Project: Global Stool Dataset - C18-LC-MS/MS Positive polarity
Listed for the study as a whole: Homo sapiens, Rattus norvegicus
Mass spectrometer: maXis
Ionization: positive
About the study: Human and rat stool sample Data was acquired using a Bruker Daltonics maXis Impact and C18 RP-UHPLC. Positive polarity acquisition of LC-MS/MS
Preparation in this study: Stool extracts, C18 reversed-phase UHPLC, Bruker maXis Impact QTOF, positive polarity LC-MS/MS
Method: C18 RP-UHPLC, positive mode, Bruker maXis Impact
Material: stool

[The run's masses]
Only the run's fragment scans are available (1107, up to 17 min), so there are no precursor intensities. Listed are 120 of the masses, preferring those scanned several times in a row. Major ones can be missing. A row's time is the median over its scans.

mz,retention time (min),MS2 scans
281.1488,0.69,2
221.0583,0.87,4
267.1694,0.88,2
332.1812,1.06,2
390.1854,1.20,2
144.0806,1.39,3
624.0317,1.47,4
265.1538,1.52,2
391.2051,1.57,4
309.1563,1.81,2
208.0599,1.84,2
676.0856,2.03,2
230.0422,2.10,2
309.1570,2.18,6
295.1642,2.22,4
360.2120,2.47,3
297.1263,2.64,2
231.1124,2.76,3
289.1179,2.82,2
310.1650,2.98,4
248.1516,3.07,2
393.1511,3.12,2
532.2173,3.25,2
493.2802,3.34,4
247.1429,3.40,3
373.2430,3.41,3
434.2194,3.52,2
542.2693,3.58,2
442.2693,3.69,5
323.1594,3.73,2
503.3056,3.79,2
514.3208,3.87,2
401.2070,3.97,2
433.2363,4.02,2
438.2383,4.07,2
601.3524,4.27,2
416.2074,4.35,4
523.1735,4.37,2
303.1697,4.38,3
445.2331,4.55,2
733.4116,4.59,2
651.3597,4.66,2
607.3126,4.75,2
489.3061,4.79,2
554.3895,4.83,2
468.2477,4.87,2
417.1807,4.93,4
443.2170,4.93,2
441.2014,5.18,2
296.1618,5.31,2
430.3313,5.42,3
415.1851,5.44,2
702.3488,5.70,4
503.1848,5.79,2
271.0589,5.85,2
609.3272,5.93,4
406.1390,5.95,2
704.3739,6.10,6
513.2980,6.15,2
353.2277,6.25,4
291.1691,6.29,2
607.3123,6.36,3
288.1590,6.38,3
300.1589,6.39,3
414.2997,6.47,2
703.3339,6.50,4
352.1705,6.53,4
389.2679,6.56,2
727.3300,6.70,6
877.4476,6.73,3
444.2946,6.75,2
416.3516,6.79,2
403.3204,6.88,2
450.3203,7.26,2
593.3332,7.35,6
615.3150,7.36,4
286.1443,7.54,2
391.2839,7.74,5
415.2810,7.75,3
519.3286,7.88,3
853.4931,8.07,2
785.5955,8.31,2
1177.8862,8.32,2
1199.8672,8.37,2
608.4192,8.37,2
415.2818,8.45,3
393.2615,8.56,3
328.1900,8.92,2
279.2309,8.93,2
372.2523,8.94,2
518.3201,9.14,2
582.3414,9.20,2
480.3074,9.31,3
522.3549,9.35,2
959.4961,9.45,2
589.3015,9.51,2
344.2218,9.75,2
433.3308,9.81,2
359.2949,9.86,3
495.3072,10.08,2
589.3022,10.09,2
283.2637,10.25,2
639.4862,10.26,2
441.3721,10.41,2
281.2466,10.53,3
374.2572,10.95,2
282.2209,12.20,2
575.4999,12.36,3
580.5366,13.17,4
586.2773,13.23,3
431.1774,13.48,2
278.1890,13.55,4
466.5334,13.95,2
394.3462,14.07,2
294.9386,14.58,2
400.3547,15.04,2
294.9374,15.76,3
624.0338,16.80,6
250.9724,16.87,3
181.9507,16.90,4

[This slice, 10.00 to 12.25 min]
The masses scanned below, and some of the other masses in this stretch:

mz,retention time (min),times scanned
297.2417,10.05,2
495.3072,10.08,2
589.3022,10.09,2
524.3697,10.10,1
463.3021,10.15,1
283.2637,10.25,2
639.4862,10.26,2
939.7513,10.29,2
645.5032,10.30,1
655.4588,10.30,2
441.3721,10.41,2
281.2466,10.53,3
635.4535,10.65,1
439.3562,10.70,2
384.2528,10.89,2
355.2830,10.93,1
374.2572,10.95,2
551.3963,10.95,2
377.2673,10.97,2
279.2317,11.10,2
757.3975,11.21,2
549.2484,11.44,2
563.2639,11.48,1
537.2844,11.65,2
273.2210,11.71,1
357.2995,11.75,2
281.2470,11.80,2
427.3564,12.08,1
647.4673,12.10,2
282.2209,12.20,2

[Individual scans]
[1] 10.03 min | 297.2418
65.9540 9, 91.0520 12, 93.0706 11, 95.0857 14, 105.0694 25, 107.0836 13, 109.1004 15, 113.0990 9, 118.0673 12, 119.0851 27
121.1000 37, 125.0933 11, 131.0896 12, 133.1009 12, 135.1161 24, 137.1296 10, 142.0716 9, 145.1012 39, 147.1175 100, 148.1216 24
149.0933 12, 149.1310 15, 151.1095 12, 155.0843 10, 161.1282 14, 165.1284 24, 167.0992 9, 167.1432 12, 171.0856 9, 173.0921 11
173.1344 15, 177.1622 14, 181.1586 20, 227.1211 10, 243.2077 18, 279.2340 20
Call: Composition C18H33O3+; not identified further. This scan alone may not settle the call.

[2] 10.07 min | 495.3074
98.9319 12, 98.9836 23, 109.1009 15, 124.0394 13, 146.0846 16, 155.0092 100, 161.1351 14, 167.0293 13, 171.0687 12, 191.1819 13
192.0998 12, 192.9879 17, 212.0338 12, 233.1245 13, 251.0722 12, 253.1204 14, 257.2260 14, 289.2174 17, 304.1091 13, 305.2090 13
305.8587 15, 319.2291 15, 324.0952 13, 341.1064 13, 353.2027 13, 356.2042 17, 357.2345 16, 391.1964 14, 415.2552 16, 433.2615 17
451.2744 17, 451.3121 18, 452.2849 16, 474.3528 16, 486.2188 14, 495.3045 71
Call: Ion formula probably C24H48O8P+.

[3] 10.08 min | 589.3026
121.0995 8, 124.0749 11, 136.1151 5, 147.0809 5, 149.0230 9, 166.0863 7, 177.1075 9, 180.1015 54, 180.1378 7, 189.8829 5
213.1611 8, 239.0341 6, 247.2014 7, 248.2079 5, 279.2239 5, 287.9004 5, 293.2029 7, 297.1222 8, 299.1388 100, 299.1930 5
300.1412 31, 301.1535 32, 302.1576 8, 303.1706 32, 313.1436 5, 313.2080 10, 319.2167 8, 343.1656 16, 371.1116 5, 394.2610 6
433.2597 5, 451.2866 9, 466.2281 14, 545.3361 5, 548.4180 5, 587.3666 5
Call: Ion C33H41N4O6+, likely [M+H]+ of C33H40N4O6; structure open. Confidence 0.91. Class: Tetrapyrroles and derivatives. This scan alone may not settle the call.
Annotated peaks:
- 124.0749 = C7H10NO+
- 147.0809 = C10H11O+
- 149.0230 = C8H5O3+
- 166.0863 = C9H12NO2+
- 180.1015 = C10H14NO2+
- 180.1378 = C11H18NO+
- 247.2014 = C12H27N2O3+
- 297.1222 = C17H17N2O3+
- 299.1388 = C17H19N2O3+
- 301.1535 = C17H21N2O3+
- 303.1706 = C17H23N2O3+
- 313.2080 = C11H29N4O6+
- 319.2167 = C22H27N2+
- 343.1656 = C19H23N2O4+
- 371.1116 = C21H15N4O3+

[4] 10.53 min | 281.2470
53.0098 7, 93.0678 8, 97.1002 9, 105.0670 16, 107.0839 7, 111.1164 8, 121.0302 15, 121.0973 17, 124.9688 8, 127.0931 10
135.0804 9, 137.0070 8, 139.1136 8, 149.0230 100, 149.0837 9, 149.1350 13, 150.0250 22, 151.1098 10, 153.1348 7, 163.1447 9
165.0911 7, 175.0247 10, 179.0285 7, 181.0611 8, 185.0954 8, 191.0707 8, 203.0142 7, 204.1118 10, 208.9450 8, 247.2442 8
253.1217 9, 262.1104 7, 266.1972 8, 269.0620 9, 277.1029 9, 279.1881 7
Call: Ion formula probably C18H33O2+. This scan alone may not settle the call. Some main peaks are unassigned, so the spectrum may be mixed.

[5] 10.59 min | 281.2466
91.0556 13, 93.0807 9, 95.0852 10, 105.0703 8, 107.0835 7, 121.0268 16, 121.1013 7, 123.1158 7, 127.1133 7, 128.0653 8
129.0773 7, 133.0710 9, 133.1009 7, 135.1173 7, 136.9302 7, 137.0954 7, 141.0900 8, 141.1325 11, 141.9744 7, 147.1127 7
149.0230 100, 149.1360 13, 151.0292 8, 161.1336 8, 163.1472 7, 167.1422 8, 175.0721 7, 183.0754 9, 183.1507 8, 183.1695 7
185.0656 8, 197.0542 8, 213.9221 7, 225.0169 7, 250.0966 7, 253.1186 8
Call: Ion formula probably C18H33O2+. Some main peaks are unassigned, so the spectrum may be mixed.

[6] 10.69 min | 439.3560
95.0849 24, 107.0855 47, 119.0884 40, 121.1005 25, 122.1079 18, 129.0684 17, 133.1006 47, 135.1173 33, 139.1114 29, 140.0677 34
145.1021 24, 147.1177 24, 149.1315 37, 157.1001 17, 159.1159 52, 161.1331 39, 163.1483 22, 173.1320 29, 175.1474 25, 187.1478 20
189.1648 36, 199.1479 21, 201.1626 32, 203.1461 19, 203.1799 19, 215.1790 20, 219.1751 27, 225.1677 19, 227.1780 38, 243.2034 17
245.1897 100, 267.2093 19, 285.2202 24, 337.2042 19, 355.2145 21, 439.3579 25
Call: Composition C30H47O2+; not identified further. Confidence 0.99.
Annotated peaks:
- 95.0849 = C7H11+
- 107.0855 = C8H11+
- 121.1005 = C9H13+
- 133.1006 = C10H13+
- 135.1173 = C10H15+
- 139.1114 = C9H15O+
- 149.1315 = C11H17+
- 157.1001 = C12H13+
- 159.1159 = C12H15+
- 163.1483 = C12H19+
- 173.1320 = C13H17+
- 175.1474 = C13H19+
- 187.1478 = C14H19+
- 199.1479 = C15H19+
- 201.1626 = C15H21+
- 215.1790 = C16H23+
- 227.1780 = C17H23+
- 245.1897 = C17H25O+ (C13H22O lost)
- 267.2093 = C20H27+ (C10H20O2 lost)
- 285.2202 = C20H29O+ (C10H18O lost)
- 439.3579 = precursor

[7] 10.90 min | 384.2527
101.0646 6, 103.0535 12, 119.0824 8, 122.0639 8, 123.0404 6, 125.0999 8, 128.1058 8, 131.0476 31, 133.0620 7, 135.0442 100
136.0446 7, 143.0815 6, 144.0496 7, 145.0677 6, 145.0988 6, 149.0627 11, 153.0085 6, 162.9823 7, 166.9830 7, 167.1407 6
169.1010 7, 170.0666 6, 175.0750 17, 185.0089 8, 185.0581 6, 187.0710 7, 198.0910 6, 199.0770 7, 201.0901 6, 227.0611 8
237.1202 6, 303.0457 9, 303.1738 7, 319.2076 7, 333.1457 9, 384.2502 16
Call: Composition C24H34NO3+; not identified further. Confidence 1.00. Class: Benzodioxoles.
Annotated peaks:
- 103.0535 = C8H7+
- 128.1058 = C7H14NO+
- 135.0442 = C8H7O2+
- 169.1010 = C13H13+
- 175.0750 = C11H11O2+
- 198.0910 = C13H12NO+ (C11H22O2 lost)
- 201.0901 = C13H13O2+ (C11H21NO lost)
- 303.1738 = C22H23O+
- 384.2502 = precursor

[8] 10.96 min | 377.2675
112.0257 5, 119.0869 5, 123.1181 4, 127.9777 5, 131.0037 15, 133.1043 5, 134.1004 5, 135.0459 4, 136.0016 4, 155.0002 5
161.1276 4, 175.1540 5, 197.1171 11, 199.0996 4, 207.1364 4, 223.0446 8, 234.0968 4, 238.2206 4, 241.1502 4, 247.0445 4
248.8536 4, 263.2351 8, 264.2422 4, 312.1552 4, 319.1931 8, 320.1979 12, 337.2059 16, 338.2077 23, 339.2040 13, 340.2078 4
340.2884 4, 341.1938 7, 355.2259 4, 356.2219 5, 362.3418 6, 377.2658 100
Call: Ion formula probably C21H38NaO4+. Another ion of the same compound would help confirm this.

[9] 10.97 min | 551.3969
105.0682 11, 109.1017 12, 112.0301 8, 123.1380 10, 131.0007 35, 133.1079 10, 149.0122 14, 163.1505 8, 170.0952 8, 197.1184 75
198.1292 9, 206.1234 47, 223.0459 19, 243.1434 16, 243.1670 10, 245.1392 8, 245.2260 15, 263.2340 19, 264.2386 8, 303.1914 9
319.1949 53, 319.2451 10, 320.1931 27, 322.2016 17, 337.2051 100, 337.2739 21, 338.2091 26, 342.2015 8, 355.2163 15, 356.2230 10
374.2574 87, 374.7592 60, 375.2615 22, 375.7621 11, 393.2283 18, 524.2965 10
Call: Fragments with one fitting formula: 170.0952 C12H12N+. Formula: undetermined. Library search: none.

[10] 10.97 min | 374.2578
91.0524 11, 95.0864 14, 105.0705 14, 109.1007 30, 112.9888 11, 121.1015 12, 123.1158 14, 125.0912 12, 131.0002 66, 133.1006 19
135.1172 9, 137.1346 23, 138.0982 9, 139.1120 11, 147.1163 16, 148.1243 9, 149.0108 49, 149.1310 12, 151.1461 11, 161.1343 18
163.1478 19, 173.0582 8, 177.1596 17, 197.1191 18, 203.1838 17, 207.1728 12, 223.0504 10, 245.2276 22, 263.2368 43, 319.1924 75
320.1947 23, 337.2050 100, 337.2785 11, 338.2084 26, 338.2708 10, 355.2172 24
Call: Fragments with one fitting formula: 163.1478 C12H19+, 147.1163 C11H15+, 139.1120 C9H15O+, 133.1006 C10H13+, 123.1158 C9H15+, 109.1007 C8H13+. Formula: undetermined. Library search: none.

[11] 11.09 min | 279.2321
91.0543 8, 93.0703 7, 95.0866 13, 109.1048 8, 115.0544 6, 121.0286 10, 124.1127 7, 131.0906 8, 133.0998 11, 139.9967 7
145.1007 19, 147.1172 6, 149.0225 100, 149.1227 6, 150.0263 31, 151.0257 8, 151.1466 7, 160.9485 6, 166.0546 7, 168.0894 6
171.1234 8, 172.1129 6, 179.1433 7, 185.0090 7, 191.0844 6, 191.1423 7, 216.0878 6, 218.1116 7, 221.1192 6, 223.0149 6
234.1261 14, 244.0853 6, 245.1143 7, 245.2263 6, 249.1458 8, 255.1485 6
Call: Composition C18H31O2+; not identified further. This scan alone may not settle the call. Some main peaks are unassigned, so the spectrum may be mixed.

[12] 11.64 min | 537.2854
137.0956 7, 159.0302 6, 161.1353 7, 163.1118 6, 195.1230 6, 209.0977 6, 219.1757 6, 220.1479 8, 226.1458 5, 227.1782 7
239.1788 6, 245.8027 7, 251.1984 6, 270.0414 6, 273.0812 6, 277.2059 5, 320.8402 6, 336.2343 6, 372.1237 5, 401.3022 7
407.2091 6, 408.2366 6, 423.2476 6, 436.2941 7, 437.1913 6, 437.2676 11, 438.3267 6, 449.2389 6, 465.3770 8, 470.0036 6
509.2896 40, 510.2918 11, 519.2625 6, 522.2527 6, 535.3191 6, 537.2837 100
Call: Ion formula probably C33H37N4O3+.

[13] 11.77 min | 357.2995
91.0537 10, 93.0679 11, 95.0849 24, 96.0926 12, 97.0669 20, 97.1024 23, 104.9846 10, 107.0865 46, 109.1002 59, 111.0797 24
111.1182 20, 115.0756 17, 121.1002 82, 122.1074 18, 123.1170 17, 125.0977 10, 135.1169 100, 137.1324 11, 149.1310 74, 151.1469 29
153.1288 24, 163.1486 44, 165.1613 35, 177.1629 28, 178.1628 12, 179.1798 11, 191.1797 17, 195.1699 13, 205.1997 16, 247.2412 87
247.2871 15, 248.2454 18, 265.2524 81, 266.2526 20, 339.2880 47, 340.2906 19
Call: Ion C21H41O4+, likely [M+H]+ of C21H40O4; structure open. Confidence 0.95. Class: Glycerolipids.
Annotated peaks:
- 91.0537 = C7H7+
- 95.0849 = C7H11+
- 109.1002 = C8H13+
- 111.0797 = C7H11O+
- 115.0756 = C6H11O2+
- 121.1002 = C9H13+
- 123.1170 = C9H15+
- 135.1169 = C10H15+
- 137.1324 = C10H17+
- 149.1310 = C11H17+
- 151.1469 = C11H19+
- 163.1486 = C12H19+
- 177.1629 = C13H21+
- 179.1798 = C13H23+ (C8H18O4 lost)
- 191.1797 = C14H23+
- 247.2412 = C18H31+
- 265.2524 = C18H33O+ (C3H8O3 lost)
- 339.2880 = C21H39O3+ (H2O lost)

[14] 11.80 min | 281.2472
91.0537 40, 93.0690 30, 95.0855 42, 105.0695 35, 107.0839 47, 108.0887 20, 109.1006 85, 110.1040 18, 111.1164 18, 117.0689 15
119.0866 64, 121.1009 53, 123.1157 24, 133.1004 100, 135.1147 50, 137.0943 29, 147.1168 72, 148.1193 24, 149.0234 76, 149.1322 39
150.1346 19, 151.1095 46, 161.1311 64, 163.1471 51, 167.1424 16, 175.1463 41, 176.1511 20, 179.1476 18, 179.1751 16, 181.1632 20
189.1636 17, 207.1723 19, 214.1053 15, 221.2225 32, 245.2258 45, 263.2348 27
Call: Ion C18H33O2+, likely [M+H]+ of C18H32O2; structure open.

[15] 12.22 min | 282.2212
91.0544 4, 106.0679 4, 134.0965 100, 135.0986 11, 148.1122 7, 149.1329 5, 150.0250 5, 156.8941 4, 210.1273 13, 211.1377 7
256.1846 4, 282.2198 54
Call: Ion C20H28N+, likely [M+H]+ of C20H27N; structure open. Confidence 0.85.
Annotated peaks:
- 91.0544 = C7H7+ (C13H21N lost)
- 134.0965 = C9H12N+ (C11H16 lost)
- 148.1122 = C10H14N+ (C10H14 lost)
- 149.1329 = C11H17+ (C9H11N lost)
- 210.1273 = C15H16N+ (C5H12 lost)
- 282.2198 = precursor

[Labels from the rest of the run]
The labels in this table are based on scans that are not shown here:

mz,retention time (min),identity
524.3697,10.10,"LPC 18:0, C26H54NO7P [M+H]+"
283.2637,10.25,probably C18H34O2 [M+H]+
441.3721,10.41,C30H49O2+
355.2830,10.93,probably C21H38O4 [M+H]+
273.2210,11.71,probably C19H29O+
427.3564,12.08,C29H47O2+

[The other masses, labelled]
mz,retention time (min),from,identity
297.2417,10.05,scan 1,probably C18H33O3+
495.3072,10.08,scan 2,tentatively C24H48O8P+
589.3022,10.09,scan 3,probably C33H40N4O6 [M+H]+
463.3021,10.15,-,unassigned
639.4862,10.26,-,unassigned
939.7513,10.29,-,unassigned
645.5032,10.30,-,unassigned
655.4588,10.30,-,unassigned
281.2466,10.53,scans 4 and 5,tentatively C18H33O2+ (the spectrum may be mixed)
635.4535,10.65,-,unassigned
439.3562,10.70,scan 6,C30H47O2+
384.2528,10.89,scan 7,C24H34NO3+
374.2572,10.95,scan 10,unassigned
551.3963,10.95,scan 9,unassigned
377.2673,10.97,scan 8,tentatively C21H38NaO4+
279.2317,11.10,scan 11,probably C18H31O2+ (the spectrum may be mixed)
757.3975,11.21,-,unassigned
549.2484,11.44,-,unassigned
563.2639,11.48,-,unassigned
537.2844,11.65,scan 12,tentatively C33H37N4O3+
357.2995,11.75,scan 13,probably C21H40O4 [M+H]+
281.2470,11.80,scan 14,probably C18H32O2 [M+H]+
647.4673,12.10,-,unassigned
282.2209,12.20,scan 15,probably C20H27N [M+H]+